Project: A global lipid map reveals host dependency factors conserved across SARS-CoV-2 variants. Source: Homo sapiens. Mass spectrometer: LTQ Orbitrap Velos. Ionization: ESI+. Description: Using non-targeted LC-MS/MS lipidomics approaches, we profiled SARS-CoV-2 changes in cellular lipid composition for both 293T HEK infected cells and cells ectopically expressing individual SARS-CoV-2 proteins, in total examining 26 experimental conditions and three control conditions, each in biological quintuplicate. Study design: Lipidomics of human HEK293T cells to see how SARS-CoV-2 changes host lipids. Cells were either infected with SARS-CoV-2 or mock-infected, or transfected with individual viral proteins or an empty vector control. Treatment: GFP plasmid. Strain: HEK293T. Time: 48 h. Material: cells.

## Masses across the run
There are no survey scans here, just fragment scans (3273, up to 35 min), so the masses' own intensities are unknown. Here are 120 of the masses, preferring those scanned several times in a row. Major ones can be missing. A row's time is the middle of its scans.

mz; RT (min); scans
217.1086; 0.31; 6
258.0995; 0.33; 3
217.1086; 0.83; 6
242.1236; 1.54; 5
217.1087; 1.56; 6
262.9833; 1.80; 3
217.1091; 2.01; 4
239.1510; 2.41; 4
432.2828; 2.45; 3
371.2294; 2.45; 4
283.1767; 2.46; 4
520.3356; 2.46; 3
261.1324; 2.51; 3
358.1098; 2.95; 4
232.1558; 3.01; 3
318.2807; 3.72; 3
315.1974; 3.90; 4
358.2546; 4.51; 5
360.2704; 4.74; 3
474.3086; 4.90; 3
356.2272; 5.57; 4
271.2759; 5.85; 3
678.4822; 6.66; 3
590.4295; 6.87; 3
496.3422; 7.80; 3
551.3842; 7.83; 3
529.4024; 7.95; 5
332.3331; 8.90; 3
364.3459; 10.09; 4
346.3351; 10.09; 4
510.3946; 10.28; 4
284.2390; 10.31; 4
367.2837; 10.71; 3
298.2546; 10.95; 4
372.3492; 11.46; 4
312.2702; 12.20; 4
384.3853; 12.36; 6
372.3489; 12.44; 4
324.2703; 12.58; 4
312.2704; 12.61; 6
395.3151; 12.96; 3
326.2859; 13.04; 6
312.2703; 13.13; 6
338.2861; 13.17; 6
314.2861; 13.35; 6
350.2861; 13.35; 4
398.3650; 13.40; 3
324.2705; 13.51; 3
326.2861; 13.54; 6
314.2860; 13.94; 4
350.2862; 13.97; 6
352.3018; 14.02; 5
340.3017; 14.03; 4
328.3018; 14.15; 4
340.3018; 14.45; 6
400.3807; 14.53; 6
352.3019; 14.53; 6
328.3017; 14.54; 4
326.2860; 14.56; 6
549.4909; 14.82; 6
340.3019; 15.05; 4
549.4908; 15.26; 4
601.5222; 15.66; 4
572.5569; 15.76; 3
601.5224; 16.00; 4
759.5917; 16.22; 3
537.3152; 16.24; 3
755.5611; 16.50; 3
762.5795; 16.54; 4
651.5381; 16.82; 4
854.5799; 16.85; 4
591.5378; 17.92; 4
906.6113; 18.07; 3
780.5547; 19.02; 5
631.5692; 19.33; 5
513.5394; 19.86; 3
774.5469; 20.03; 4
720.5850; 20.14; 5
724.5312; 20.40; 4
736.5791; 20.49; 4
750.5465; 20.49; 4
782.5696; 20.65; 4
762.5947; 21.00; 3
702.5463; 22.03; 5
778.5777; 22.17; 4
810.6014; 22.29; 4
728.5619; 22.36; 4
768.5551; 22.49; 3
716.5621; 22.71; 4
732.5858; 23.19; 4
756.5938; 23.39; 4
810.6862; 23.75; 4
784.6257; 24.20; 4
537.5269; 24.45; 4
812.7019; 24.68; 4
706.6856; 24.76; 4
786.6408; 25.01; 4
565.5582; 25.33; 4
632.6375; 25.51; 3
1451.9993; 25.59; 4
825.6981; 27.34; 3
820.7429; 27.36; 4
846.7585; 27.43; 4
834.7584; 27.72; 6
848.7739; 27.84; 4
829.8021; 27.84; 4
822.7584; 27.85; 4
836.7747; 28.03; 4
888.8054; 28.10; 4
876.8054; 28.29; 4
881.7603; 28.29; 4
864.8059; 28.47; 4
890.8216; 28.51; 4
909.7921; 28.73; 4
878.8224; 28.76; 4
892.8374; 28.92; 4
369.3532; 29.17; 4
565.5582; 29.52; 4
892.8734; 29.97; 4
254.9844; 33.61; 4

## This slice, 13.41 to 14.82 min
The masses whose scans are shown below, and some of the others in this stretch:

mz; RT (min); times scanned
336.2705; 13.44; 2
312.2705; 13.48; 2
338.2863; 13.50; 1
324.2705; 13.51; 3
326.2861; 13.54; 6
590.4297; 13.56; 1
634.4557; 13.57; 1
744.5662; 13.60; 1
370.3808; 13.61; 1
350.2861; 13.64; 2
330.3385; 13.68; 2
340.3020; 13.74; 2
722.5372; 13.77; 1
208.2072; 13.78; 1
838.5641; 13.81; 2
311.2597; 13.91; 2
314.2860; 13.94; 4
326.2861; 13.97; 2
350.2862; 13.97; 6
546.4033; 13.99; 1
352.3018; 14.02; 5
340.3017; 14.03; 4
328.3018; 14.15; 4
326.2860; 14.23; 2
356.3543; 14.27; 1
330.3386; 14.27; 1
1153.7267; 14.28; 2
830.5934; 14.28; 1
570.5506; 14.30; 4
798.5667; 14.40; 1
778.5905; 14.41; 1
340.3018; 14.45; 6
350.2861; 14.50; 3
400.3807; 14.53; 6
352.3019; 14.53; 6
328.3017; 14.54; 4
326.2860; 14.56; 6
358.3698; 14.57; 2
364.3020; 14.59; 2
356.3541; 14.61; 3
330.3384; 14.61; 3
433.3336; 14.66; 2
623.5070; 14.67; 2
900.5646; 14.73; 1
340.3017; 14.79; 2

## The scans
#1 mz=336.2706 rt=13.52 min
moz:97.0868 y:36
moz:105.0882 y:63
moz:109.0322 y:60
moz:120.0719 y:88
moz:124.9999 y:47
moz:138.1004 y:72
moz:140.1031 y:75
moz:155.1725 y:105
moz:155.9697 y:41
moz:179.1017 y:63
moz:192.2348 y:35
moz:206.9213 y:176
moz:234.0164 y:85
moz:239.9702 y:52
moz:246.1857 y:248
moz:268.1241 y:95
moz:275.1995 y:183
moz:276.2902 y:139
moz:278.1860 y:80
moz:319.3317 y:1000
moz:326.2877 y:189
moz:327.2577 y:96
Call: The ion is C24H34N+. A better scan would help confirm this. Some main peaks are unassigned, so the spectrum may be mixed.

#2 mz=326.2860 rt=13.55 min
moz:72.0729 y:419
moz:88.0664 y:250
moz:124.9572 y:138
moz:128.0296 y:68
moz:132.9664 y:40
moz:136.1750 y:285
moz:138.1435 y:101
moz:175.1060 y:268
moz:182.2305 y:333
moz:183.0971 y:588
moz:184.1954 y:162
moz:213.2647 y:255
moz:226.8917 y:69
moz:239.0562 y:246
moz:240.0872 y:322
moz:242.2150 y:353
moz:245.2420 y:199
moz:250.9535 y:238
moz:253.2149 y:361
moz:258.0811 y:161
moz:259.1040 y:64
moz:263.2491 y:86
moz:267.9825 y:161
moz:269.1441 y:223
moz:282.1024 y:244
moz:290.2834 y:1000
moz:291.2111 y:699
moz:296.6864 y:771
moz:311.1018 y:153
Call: Ion formula probably C23H36N+. A better scan would help confirm this. Some main peaks are unassigned, so the spectrum may be mixed.

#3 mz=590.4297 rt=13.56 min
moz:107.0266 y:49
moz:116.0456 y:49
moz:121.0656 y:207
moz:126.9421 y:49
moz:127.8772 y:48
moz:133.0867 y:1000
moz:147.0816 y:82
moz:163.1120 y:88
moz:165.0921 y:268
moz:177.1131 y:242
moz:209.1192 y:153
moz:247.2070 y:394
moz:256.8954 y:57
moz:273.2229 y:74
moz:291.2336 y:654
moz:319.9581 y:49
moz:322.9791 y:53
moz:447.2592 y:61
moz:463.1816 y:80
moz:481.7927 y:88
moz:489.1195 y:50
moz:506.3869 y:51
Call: Tentatively CCCCCCCCCc1ccc(OCCOCCOCCOCCOCCOCCOCCOCCO)cc1 or a related isomer (C31H56O9, [M+NH4]+).
Annotated peaks:
  121.0656 C8H9O+
  147.0816 C10H11O+
  163.1120 C11H15O+
  165.0921 C10H13O2+
  209.1192 C12H17O3+
  247.2070 C17H27O+
  273.2229 C19H29O+
  291.2336 C19H31O2+
  506.3869 C30H52NO5+
Candidates for C31H56O9 [M+NH4]+, with the chance of each:
  CCCCCCCCCc1ccc(OCCOCCOCCOCCOCCOCCOCCOCCO)cc1, p=0.33
  CCC(C)CCC(CC)c1ccc(OCCOCCOCCOCCOCCOCCOCCOCCO)cc1, p=0.04
  CCCCCCC(C)(C)c1ccc(OCCOCCOCCOCCOCCOCCOCCOCCO)cc1, p=0.04
  CCCCC(CCCC)c1ccc(OCCOCCOCCOCCOCCOCCOCCOCCO)cc1, p=0.03
  none of these, p=0.56

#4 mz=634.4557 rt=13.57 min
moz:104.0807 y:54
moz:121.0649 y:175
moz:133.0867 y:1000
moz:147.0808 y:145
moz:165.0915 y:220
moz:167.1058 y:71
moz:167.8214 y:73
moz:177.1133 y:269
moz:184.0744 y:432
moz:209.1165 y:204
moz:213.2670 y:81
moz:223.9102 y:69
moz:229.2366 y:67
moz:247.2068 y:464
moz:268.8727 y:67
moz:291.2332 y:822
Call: Small ions: 147.0808 C10H11O+, 133.0867 C6H13O3+. Often a marker: 133.0867 (polyethylene glycol unit); isomers are possible.

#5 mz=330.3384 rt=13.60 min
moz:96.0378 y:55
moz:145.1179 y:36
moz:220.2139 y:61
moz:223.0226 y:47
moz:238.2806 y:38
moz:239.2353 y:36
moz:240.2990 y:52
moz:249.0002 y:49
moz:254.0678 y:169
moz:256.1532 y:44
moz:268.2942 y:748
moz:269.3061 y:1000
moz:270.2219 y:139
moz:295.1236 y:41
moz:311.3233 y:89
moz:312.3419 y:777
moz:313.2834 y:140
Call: Ion formula probably C20H44NO2+. Some main peaks are unassigned, so the spectrum may be mixed.

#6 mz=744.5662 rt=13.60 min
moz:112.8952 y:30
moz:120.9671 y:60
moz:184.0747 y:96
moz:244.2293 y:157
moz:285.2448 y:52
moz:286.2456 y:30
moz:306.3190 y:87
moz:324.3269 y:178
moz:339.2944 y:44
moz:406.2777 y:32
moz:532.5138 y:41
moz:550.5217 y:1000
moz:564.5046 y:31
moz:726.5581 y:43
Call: C41H78NO10+; most likely C41H77NO10 as [M+H]+. No structure assigned. Class: Sphingolipids.
Annotated peaks:
  244.2293 C14H30NO2+
  285.2448 C17H33O3+
  324.3269 C21H42NO+
  550.5217 C35H68NO3+
  726.5581 C41H76NO9+ (H2O lost)
Candidates for C41H77NO10 [M+H]+, with the chance of each:
  CCCCCCCCCCCCC(O)C(=O)NC(COC1OC(C(=O)O)C(O)C(O)C1O)C(O)CCCCCCCCCC1CC1CCCCCC, p=0.50
  none of these, p=0.50

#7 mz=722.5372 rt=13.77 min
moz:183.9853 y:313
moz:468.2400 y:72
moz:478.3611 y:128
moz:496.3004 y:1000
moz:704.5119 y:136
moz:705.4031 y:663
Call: Ion formula probably C38H77NO9P+. A better scan would help confirm this.

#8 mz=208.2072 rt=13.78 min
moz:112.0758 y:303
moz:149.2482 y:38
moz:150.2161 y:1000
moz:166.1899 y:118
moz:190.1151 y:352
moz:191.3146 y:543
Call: Ion formula probably C14H26N+. Some main peaks are unassigned, so the spectrum may be mixed.

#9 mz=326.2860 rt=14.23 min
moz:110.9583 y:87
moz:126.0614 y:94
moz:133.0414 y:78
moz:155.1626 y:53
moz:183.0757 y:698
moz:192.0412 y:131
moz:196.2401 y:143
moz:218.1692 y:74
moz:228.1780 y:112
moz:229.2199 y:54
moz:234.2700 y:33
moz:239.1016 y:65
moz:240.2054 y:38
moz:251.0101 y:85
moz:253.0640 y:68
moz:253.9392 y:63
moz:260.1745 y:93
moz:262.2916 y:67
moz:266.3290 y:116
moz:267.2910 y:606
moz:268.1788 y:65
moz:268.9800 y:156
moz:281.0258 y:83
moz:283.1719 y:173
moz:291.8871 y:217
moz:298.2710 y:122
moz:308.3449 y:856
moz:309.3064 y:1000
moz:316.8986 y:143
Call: Ion formula probably C23H36N+. A better scan would help confirm this. Some main peaks are unassigned, so the spectrum may be mixed.

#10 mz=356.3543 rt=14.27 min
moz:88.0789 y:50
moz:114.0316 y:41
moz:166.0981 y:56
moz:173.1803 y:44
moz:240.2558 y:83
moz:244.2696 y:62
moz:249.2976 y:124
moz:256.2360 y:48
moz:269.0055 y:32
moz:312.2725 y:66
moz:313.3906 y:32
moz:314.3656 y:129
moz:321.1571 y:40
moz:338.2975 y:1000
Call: Ion formula probably C22H46NO2+. Some main peaks are unassigned, so the spectrum may be mixed.

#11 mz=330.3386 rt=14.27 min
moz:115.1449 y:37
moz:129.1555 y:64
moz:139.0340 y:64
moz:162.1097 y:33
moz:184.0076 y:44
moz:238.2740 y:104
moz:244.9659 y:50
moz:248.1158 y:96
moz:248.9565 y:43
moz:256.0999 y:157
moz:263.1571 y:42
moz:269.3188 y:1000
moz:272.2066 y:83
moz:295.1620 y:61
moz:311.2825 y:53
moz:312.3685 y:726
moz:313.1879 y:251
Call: Ion formula probably C20H44NO2+. Some main peaks are unassigned, so the spectrum may be mixed.

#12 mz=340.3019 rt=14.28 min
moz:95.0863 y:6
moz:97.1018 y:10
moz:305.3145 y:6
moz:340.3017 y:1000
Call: Ion formula probably C24H38N+. A better scan would help confirm this.
Annotated peaks:
  95.0863 C7H11+
  97.1018 C7H13+
  340.3017 precursor

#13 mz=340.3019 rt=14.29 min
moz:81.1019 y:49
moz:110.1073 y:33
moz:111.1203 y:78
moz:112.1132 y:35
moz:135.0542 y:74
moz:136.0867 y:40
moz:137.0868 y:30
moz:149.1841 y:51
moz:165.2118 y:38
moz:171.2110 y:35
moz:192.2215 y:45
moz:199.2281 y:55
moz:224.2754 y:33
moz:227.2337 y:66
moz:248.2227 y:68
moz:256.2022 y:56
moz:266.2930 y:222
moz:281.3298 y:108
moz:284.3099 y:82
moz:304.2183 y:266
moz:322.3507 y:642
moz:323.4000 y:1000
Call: Ion formula probably C24H38N+. A better scan would help confirm this. Some main peaks are unassigned, so the spectrum may be mixed.

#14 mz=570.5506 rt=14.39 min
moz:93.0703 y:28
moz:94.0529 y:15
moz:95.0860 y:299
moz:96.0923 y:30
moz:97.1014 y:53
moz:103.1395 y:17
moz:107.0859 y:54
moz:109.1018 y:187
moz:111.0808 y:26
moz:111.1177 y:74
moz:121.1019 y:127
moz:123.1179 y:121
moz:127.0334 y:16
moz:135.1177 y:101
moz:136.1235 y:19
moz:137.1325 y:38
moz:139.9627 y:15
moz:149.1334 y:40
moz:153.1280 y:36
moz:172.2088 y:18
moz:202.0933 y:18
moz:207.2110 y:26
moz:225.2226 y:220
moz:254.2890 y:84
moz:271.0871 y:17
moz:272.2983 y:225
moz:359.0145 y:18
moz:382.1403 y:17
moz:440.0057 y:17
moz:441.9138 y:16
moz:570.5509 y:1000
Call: Small ions: 153.1280 C10H17O+, 149.1334 C11H17+, 135.1177 C10H15+, 123.1179 C9H15+, 121.1019 C9H13+, 111.1177 C8H15+, 111.0808 C7H11O+, 109.1018 C8H13+, 107.0859 C8H11+, 97.1014 C7H13+, 95.0860 C7H11+, 93.0703 C7H9+.

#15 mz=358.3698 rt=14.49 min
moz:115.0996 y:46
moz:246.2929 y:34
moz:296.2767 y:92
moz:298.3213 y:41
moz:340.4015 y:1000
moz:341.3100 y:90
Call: Ion formula probably C22H48NO2+.

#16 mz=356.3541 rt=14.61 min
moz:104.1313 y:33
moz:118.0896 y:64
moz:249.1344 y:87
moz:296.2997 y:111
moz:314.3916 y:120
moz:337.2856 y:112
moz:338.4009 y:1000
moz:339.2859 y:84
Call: The ion is C22H46NO2+. Some main peaks are unassigned, so the spectrum may be mixed.

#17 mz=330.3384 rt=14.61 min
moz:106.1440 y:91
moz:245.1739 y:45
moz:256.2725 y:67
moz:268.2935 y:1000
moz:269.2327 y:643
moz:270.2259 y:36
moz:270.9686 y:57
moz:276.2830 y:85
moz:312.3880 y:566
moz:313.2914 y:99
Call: Ion formula probably C20H44NO2+. Some main peaks are unassigned, so the spectrum may be mixed.

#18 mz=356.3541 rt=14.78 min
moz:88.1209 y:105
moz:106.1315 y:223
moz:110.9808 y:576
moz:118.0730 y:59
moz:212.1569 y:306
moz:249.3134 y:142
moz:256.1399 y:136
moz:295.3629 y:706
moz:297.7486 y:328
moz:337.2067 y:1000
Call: Ion formula probably C22H46NO2+. Some main peaks are unassigned, so the spectrum may be mixed.

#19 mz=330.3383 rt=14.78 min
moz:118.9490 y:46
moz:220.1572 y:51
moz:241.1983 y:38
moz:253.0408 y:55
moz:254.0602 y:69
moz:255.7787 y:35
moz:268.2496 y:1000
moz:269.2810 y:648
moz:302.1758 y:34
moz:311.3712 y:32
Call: Ion formula probably C20H44NO2+. Some main peaks are unassigned, so the spectrum may be mixed.

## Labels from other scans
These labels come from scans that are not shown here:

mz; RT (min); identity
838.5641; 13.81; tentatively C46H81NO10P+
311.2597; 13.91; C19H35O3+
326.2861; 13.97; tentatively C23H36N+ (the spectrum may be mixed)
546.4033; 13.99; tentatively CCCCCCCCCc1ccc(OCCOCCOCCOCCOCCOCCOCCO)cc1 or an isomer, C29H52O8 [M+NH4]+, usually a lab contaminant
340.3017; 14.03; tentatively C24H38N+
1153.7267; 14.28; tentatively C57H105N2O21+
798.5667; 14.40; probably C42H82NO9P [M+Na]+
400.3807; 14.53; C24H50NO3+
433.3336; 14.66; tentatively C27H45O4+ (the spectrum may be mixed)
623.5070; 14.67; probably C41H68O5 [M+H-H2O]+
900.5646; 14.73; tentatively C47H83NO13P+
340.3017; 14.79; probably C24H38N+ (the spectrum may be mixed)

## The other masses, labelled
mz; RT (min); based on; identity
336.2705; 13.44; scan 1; probably C24H34N+ (the spectrum may be mixed)
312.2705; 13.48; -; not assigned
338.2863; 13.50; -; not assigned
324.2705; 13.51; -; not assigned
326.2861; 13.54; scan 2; tentatively C23H36N+ (the spectrum may be mixed)
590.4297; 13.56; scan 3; tentatively CCCCCCCCCc1ccc(OCCOCCOCCOCCOCCOCCOCCOCCO)cc1 or an isomer, C31H56O9 [M+NH4]+, usually a lab contaminant
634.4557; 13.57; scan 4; not assigned
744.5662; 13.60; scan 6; probably C41H77NO10 [M+H]+
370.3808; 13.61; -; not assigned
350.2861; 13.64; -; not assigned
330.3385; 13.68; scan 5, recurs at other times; tentatively C20H44NO2+ (the spectrum may be mixed) (perhaps background, or a peak's tail)
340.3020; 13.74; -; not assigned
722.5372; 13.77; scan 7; tentatively C38H77NO9P+
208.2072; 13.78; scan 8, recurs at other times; tentatively C14H26N+ (the spectrum may be mixed) (perhaps background, or a peak's tail)
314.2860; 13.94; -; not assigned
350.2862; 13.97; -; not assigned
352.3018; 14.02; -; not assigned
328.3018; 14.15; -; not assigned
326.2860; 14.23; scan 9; tentatively C23H36N+ (the spectrum may be mixed)
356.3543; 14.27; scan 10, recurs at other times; tentatively C22H46NO2+ (the spectrum may be mixed) (perhaps background, or a peak's tail)
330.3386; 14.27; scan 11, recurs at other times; tentatively C20H44NO2+ (the spectrum may be mixed) (perhaps background, or a peak's tail)
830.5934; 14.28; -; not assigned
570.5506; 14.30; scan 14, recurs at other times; not assigned (perhaps background, or a peak's tail)
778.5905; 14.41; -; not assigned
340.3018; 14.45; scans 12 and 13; tentatively C24H38N+
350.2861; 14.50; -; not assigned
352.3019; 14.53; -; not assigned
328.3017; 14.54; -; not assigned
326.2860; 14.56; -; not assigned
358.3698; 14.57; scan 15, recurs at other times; tentatively C22H48NO2+ (perhaps background, or a peak's tail)
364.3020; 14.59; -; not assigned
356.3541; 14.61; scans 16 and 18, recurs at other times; probably C22H46NO2+ (the spectrum may be mixed) (perhaps background, or a peak's tail)
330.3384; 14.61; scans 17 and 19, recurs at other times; tentatively C20H44NO2+ (the spectrum may be mixed) (perhaps background, or a peak's tail)